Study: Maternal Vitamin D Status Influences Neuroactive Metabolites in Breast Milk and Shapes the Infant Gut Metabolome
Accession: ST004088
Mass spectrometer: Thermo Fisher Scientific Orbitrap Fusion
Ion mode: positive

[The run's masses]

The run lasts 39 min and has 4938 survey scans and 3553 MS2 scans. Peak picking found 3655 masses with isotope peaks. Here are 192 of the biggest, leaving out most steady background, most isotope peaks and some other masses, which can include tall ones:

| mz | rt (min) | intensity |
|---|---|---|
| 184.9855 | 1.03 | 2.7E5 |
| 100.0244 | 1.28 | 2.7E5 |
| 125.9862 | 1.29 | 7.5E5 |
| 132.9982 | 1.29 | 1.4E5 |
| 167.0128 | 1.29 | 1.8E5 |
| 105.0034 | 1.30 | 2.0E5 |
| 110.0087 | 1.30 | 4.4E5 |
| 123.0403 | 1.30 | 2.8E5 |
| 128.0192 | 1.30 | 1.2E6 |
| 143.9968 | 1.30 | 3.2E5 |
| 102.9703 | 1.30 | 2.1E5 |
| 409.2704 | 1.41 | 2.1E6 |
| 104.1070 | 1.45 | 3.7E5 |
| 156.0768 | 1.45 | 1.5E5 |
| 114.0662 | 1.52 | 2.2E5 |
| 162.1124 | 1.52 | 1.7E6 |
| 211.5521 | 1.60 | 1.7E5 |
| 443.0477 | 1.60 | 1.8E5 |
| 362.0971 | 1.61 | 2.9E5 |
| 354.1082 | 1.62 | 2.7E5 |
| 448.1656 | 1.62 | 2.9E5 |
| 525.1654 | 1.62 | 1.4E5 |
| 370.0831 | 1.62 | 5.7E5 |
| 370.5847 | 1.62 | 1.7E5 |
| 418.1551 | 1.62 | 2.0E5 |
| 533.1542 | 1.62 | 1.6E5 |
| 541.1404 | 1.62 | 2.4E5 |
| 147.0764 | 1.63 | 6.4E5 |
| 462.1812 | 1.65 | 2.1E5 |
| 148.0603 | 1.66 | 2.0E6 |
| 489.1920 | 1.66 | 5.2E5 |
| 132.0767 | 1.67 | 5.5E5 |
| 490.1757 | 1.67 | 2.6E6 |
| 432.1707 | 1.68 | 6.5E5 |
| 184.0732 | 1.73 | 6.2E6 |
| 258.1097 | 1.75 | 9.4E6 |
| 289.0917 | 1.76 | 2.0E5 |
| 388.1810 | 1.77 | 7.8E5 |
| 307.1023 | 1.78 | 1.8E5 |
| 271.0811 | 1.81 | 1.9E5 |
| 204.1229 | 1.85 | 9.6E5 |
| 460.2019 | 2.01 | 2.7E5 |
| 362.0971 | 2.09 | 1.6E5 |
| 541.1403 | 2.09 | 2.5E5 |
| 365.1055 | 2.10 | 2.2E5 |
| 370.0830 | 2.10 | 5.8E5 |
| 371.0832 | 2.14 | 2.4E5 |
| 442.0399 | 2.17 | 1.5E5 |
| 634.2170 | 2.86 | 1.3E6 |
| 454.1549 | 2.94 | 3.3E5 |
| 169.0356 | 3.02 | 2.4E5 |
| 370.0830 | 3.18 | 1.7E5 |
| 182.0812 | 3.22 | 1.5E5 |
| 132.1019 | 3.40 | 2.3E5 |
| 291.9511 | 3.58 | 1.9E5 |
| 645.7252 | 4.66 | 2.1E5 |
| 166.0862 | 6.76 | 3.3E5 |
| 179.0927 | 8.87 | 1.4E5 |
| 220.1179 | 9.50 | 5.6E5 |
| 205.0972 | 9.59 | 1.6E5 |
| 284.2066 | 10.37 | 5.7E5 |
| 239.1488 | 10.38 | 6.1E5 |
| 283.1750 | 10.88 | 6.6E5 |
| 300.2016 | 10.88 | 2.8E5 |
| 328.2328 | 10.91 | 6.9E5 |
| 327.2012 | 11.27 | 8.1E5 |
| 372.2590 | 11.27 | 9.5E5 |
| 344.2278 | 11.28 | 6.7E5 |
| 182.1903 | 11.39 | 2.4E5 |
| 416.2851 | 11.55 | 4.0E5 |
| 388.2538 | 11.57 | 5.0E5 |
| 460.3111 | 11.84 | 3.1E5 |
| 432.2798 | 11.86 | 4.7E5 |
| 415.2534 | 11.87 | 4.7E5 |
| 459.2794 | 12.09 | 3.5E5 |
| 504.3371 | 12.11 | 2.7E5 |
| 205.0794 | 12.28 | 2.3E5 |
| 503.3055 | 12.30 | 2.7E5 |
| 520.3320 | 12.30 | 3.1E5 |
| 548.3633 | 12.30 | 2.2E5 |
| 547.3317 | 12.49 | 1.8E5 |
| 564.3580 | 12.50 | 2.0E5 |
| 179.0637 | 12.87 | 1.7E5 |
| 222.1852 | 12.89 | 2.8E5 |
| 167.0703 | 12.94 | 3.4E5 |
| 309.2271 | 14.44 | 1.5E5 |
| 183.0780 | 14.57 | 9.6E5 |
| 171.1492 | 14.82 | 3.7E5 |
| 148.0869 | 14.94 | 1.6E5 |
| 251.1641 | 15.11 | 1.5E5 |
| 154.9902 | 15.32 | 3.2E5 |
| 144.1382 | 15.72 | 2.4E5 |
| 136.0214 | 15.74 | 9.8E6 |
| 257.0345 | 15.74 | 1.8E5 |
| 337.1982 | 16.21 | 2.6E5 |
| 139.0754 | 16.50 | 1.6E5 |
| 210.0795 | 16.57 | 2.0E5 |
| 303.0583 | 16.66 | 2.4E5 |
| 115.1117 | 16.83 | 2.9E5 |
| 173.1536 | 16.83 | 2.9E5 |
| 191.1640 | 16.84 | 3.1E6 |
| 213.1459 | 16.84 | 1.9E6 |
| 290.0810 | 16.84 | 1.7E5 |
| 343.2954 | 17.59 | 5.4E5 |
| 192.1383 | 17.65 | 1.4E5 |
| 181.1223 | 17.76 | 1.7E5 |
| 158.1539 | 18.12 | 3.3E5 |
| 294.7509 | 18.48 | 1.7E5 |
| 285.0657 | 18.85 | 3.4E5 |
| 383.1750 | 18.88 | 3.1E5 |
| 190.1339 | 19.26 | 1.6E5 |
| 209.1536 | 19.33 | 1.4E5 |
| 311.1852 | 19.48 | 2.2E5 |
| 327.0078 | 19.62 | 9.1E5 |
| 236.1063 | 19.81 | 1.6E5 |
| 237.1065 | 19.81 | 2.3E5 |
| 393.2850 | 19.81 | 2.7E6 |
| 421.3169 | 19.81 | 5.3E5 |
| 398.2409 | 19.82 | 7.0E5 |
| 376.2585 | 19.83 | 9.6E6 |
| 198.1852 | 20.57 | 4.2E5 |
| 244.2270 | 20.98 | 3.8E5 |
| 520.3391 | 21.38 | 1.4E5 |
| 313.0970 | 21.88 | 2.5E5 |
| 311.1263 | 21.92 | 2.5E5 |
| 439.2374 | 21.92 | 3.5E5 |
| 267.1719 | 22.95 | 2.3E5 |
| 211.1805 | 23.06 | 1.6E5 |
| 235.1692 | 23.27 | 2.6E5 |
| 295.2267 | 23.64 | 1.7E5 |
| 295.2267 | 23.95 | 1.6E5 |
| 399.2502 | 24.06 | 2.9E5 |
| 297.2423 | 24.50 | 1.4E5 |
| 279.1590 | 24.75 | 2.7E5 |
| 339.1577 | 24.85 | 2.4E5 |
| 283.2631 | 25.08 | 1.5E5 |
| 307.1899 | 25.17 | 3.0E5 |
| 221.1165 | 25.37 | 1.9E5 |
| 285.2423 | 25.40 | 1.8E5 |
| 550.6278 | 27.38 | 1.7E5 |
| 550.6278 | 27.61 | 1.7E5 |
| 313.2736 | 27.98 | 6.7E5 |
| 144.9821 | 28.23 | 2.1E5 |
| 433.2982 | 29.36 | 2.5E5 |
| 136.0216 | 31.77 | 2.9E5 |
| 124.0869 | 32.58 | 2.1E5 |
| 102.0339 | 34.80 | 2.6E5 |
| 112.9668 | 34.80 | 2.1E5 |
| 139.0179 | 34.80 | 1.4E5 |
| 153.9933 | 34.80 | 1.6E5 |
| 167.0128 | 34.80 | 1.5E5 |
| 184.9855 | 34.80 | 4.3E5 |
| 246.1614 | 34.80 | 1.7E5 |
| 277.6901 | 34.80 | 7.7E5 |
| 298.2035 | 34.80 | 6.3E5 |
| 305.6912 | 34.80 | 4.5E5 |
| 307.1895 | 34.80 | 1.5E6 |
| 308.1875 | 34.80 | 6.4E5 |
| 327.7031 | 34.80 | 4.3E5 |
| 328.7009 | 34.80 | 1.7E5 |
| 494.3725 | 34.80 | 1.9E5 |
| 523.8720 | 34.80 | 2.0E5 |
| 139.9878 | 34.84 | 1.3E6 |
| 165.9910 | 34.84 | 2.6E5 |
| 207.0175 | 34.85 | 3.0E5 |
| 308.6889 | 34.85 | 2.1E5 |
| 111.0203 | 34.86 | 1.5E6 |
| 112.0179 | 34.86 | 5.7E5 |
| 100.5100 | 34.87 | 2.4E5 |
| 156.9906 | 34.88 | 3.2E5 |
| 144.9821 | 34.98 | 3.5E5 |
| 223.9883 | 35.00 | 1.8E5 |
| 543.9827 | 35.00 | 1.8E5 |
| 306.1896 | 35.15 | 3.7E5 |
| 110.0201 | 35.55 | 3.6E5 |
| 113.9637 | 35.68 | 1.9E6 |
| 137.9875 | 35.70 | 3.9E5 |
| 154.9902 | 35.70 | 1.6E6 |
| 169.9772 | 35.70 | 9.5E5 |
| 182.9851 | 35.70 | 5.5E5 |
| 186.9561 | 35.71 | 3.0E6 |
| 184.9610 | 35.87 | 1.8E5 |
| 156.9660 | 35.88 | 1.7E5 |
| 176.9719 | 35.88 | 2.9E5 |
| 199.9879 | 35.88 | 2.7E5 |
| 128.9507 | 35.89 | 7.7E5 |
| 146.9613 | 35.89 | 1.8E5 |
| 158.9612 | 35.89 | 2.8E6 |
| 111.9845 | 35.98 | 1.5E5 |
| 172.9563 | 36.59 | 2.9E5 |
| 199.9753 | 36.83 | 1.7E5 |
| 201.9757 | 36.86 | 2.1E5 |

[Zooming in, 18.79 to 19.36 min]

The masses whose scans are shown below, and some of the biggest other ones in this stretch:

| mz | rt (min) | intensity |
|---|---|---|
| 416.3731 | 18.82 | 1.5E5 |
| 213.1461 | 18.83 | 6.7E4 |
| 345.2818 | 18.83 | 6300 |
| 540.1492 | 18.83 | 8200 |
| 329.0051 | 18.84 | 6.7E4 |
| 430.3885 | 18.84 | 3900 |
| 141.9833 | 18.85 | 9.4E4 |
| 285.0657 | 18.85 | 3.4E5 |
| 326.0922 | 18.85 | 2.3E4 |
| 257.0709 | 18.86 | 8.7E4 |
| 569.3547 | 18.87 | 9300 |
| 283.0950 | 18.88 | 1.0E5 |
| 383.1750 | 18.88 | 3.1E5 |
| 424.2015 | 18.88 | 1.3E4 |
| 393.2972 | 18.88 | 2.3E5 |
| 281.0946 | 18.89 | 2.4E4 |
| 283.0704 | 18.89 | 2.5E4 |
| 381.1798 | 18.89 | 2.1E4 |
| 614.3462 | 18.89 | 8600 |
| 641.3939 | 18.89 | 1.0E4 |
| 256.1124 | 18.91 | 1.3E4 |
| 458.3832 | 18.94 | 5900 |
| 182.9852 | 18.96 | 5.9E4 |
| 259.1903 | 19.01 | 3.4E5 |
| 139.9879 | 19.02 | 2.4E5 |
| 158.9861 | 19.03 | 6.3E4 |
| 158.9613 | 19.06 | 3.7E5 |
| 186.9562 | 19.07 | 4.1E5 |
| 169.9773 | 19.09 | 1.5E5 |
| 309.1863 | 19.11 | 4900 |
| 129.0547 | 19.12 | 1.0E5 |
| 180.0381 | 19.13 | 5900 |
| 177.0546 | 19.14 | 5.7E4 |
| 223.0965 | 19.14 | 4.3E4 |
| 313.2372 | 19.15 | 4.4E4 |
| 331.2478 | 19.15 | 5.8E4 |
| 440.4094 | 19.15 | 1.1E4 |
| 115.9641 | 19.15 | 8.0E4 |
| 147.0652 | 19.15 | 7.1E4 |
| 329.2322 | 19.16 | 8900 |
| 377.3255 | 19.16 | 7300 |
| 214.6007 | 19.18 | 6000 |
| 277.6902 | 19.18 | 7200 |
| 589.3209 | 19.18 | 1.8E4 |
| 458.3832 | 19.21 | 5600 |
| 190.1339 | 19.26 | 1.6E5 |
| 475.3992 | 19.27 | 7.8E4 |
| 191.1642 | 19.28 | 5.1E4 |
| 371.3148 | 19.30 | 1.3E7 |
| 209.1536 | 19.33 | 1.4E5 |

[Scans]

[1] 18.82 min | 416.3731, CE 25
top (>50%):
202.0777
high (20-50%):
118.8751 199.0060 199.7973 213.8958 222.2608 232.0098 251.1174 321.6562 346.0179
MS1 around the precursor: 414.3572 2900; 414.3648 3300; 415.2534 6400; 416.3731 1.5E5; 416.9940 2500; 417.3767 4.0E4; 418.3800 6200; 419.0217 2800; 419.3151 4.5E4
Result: Best ion formula, uncertain: C24H50NO4+. Some main peaks are unassigned, so the spectrum may be mixed.

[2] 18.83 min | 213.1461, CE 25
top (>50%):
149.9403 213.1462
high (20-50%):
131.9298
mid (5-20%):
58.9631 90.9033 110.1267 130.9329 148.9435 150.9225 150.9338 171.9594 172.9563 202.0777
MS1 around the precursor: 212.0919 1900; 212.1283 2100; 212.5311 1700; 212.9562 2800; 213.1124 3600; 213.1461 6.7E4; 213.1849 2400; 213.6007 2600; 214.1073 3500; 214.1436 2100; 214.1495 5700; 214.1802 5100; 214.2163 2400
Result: Reads as inorganic or metal-containing ion.

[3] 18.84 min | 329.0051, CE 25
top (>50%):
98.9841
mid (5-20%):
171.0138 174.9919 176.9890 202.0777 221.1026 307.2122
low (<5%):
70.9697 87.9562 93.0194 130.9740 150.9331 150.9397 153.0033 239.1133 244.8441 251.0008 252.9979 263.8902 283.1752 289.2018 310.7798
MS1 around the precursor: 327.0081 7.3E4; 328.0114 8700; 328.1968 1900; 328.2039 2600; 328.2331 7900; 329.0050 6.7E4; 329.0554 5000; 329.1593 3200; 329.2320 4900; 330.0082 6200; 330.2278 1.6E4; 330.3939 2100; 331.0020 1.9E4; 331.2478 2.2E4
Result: Best ion formula, uncertain: C9H19Cl3O4P+. The selected precursor is its M+2 isotope peak.

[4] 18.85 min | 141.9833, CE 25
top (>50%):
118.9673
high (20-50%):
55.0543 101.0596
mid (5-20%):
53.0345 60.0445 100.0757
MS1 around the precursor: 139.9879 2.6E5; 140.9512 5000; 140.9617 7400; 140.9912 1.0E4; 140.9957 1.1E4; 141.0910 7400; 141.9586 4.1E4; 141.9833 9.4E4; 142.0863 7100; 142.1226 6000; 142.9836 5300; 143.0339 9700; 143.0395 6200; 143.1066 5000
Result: No annotation.

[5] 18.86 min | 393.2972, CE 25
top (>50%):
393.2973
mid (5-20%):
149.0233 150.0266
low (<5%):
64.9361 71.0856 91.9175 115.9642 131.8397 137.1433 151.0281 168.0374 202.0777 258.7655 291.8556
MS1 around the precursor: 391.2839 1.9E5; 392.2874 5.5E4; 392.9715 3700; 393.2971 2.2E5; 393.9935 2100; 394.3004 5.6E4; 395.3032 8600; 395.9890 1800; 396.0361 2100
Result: The ion is C22H42NaO4+. This scan alone may not settle the call.

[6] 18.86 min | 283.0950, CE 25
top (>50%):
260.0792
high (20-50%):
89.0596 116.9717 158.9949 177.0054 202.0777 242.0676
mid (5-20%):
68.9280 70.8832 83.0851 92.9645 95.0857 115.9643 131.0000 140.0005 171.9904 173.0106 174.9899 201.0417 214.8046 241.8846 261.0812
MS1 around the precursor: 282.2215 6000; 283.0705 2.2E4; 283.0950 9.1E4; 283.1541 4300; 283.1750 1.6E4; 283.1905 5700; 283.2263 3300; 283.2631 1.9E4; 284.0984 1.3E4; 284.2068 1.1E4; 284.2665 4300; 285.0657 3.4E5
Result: Likely nickel adduct ion: NiC12H21N2O2+.

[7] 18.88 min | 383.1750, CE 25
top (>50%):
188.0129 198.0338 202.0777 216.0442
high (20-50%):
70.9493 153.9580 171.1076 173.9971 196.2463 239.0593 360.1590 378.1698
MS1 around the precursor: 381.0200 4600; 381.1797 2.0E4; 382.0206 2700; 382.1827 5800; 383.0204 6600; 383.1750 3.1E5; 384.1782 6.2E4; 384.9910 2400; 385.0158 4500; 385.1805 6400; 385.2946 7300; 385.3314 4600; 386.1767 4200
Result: Ranked ion formulas (unconfirmed): C25H23N2O2+, score 0.58. If right, neutral C25H22N2O2, [M+H]+.

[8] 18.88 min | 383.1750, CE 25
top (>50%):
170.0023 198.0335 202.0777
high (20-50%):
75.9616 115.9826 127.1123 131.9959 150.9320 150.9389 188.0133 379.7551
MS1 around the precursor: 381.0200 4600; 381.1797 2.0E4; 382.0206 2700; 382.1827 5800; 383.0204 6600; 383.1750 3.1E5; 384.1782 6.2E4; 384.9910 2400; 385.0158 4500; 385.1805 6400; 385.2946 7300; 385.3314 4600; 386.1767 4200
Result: Tentatively Talnetant, CCC(NC(=O)c1c(O)c(-c2ccccc2)nc2ccccc12)c1ccccc1 (C25H22N2O2, [M+H]+).

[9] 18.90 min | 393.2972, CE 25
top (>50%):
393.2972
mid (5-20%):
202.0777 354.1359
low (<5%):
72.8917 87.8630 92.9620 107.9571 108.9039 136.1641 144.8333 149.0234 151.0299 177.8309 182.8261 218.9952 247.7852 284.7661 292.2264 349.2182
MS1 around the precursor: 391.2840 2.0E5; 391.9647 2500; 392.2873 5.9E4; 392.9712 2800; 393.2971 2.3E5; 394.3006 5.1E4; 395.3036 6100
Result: The ion is C22H42NaO4+. This scan alone may not settle the call.

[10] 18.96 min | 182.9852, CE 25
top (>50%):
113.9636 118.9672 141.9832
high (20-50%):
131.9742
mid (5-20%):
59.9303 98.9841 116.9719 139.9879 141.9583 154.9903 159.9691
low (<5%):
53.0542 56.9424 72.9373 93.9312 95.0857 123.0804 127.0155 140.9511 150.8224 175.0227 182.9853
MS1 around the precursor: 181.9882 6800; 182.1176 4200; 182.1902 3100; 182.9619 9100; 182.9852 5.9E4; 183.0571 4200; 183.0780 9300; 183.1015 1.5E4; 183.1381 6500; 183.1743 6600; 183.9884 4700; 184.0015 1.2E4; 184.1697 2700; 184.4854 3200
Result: Reads as inorganic or metal-containing ion.

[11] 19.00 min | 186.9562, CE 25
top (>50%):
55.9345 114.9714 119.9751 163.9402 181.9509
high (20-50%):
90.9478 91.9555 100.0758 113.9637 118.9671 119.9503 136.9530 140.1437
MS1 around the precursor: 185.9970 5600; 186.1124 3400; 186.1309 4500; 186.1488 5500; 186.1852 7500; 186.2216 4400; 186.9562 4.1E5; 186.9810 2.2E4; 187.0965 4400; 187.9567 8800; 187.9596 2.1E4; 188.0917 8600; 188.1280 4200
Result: Reads as inorganic or metal-containing ion.

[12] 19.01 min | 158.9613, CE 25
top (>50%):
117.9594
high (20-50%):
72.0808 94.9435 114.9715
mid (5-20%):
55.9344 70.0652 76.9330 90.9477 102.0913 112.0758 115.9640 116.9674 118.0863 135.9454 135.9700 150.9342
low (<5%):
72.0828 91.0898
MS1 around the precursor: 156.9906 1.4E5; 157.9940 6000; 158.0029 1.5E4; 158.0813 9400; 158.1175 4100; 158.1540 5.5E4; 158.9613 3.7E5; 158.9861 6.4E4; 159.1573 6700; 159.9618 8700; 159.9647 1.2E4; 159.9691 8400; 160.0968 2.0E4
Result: Reads as salt cluster ion.

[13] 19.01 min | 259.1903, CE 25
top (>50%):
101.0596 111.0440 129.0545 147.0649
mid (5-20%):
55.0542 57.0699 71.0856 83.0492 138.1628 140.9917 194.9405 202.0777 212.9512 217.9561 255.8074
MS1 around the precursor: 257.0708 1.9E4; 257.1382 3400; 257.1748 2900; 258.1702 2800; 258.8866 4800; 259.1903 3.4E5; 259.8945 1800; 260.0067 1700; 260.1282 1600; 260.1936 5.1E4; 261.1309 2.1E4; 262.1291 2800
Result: Likely Mono(2-ethylhexyl) adipate, CCCCC(CC)COC(=O)CCCCC(=O)O or a close isomer (C14H26O4, [M+H]+).
Assigned peaks:
  147.0649 C6H11O4+
  129.0545 C6H9O3+
  111.0440 C6H7O2+
  101.0596 C5H9O2+
  83.0492 C5H7O+
  71.0856 C5H11+
  57.0699 C4H9+
  55.0542 C4H7+
Ranked candidates for C14H26O4 [M+H]+:
  Mono(2-ethylhexyl) adipate, CCCCC(CC)COC(=O)CCCCC(=O)O (0.20)
  Diisobutyl adipate, CC(C)COC(=O)CCCCC(=O)OCC(C)C (0.04)
  none of these (0.76)

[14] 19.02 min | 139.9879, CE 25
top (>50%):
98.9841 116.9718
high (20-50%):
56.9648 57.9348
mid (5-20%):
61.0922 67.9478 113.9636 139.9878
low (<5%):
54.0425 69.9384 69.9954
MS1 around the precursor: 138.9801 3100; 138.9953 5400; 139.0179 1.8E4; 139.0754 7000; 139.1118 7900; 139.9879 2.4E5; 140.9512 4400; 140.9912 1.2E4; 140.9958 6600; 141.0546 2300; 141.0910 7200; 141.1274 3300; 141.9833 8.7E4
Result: Reads as inorganic or metal-containing ion.

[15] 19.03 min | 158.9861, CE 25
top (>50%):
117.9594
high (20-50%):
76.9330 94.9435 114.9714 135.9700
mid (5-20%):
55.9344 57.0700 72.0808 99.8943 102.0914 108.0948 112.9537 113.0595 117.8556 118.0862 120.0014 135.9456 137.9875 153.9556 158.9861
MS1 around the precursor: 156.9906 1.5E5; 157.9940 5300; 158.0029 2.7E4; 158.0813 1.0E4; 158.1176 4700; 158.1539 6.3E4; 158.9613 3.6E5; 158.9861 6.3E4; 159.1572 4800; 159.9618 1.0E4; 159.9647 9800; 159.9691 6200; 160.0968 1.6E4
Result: Reads as inorganic or metal-containing ion. The spectrum may be mixed.

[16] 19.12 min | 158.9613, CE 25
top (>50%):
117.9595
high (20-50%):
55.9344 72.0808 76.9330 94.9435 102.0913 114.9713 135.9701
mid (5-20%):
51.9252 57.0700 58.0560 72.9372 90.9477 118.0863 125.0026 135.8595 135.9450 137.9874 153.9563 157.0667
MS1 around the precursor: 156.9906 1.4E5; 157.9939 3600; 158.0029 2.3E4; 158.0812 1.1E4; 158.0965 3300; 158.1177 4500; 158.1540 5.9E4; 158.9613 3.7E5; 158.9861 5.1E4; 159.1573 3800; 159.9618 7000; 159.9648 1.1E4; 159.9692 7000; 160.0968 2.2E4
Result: Reads as salt cluster ion.

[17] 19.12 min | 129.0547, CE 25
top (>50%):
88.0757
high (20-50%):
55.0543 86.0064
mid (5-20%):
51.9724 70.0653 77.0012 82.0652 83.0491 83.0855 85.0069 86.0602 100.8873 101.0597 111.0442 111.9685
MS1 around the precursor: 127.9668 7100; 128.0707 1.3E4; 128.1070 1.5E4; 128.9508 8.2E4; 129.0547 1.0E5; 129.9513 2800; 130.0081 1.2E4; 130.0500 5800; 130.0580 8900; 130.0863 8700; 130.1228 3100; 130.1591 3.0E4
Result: The ion is C6H9O3+. Possibly formed in the source. Some main peaks are unassigned, so the spectrum may be mixed.

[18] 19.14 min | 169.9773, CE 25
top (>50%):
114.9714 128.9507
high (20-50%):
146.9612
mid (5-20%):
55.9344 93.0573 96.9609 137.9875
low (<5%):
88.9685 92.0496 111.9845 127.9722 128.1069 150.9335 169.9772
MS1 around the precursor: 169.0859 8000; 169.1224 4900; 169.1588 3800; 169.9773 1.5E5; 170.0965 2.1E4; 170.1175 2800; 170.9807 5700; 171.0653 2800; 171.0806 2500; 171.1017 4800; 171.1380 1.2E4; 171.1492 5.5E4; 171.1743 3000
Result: Reads as inorganic or metal-containing ion.

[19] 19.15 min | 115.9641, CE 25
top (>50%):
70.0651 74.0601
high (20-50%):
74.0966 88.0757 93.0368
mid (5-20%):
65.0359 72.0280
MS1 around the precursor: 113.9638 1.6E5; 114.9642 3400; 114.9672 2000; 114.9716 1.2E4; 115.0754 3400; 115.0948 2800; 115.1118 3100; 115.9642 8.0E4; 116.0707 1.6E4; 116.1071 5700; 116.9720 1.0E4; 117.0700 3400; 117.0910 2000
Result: No confident match or formula.

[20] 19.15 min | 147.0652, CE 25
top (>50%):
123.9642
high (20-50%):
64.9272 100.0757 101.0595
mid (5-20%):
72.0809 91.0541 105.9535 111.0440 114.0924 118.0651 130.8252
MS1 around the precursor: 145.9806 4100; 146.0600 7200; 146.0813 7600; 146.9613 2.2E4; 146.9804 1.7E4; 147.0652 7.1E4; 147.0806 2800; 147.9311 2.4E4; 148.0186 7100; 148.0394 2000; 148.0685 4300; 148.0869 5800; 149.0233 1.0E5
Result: The ion is C6H11O4+. Some main peaks are unassigned, so the spectrum may be mixed.

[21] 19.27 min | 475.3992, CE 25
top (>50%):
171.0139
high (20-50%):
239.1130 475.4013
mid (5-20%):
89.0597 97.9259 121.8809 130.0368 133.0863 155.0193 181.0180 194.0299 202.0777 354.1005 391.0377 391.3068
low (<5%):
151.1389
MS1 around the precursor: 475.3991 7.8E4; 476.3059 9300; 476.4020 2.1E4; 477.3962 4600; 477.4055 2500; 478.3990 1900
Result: By mass alone: 133.0863 C6H13O3+, 89.0597 C4H9O2+.

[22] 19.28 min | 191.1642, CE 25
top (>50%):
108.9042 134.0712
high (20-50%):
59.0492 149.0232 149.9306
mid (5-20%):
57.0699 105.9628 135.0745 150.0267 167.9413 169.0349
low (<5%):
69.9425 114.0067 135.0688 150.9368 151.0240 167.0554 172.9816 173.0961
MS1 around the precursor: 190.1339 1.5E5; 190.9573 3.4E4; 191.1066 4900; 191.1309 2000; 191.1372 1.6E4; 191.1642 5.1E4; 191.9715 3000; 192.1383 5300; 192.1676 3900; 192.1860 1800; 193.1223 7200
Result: Best ion formula, uncertain: C10H23O3+. The call may need more than this one scan. Some main peaks are unassigned, so the spectrum may be mixed. The spectrum may be mixed.

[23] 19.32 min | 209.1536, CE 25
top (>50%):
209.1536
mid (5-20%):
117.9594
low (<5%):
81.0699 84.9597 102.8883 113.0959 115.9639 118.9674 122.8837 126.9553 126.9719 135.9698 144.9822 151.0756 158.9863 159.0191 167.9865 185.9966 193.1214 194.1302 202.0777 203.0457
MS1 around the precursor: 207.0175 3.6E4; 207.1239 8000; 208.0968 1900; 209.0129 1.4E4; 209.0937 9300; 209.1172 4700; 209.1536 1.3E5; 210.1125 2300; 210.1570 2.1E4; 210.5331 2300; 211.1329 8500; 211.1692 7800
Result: Best ion formula, uncertain: C13H21O2+. The call may need more than this one scan.

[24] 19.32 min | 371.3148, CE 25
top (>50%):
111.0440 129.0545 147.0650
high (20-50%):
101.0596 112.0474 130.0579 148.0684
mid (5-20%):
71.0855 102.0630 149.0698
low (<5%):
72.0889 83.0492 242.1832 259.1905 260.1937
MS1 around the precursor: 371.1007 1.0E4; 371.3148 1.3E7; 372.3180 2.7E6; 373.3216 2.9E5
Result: Tentatively Di(2-ethylhexyl) adipate, CCCCC(CC)COC(=O)CCCCC(=O)OCC(CC)CCCC (C22H42O4, [M+H]+).
Assigned peaks:
  147.0650 C6H11O4+
  129.0545 C6H9O3+
  111.0440 C6H7O2+
  101.0596 C5H9O2+
  71.0855 C5H11+
Ranked candidates for C22H42O4 [M+H]+:
  Di(2-ethylhexyl) adipate, CCCCC(CC)COC(=O)CCCCC(=O)OCC(CC)CCCC (0.69)
  none of these (0.31)

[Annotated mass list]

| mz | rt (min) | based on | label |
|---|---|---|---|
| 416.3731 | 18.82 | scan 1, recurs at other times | tentatively C24H50NO4+ (the spectrum may be mixed) (perhaps background, or a peak's tail) |
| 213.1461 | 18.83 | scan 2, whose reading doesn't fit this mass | no label |
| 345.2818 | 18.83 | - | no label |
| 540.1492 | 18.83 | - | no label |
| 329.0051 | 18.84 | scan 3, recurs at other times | perhaps an isotope peak of C9H19Cl3O4P+ (perhaps background, or a peak's tail) |
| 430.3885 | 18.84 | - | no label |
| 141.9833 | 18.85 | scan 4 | no label |
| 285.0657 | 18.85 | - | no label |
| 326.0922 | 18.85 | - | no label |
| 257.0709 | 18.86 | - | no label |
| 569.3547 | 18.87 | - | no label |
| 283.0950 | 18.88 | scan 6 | probably a nickel adduct ion |
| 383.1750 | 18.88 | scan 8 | tentatively Talnetant, C25H22N2O2 [M+H]+ |
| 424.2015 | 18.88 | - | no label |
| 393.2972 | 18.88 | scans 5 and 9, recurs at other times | probably C22H42NaO4+ (perhaps background, or a peak's tail) |
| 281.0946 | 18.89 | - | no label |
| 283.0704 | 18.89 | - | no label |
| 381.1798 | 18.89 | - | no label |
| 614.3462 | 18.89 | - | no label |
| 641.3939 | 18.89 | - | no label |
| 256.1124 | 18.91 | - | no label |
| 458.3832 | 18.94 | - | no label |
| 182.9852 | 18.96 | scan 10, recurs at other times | probably an inorganic or metal-containing ion (perhaps background, or a peak's tail) |
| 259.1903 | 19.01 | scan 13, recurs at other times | likely Mono(2-ethylhexyl) adipate or an isomer, C14H26O4 [M+H]+, usually a lab contaminant (perhaps background, or a peak's tail) |
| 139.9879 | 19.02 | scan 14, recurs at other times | probably an inorganic or metal-containing ion (perhaps background, or a peak's tail) |
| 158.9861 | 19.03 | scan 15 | probably an inorganic or metal-containing ion |
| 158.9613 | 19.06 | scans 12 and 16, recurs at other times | probably a salt cluster ion (perhaps background, or a peak's tail) |
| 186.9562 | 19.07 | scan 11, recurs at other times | probably an inorganic or metal-containing ion (perhaps background, or a peak's tail) |
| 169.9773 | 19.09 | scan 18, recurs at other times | probably an inorganic or metal-containing ion (perhaps background, or a peak's tail) |
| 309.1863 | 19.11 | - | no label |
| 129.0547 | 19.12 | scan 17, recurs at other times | probably C6H9O3+ (the spectrum may be mixed) (perhaps background, or a peak's tail) |
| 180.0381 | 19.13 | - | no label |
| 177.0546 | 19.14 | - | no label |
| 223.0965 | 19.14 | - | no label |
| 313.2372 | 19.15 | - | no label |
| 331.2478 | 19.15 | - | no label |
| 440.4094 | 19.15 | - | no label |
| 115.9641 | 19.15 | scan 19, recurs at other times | no label (perhaps background, or a peak's tail) |
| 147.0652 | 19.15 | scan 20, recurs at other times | probably C6H11O4+ (the spectrum may be mixed) (perhaps background, or a peak's tail) |
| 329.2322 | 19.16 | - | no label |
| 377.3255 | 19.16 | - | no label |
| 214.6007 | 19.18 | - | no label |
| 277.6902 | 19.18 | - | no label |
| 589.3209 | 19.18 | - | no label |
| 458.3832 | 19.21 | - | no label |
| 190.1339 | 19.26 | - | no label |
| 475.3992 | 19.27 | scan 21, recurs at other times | no label (perhaps background, or a peak's tail) |
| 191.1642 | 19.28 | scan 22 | tentatively C10H23O3+ (the spectrum may be mixed) |
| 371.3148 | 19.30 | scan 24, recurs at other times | tentatively Di(2-ethylhexyl) adipate, C22H42O4 [M+H]+, usually a lab contaminant (perhaps background, or a peak's tail) |
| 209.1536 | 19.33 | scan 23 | tentatively C13H21O2+ |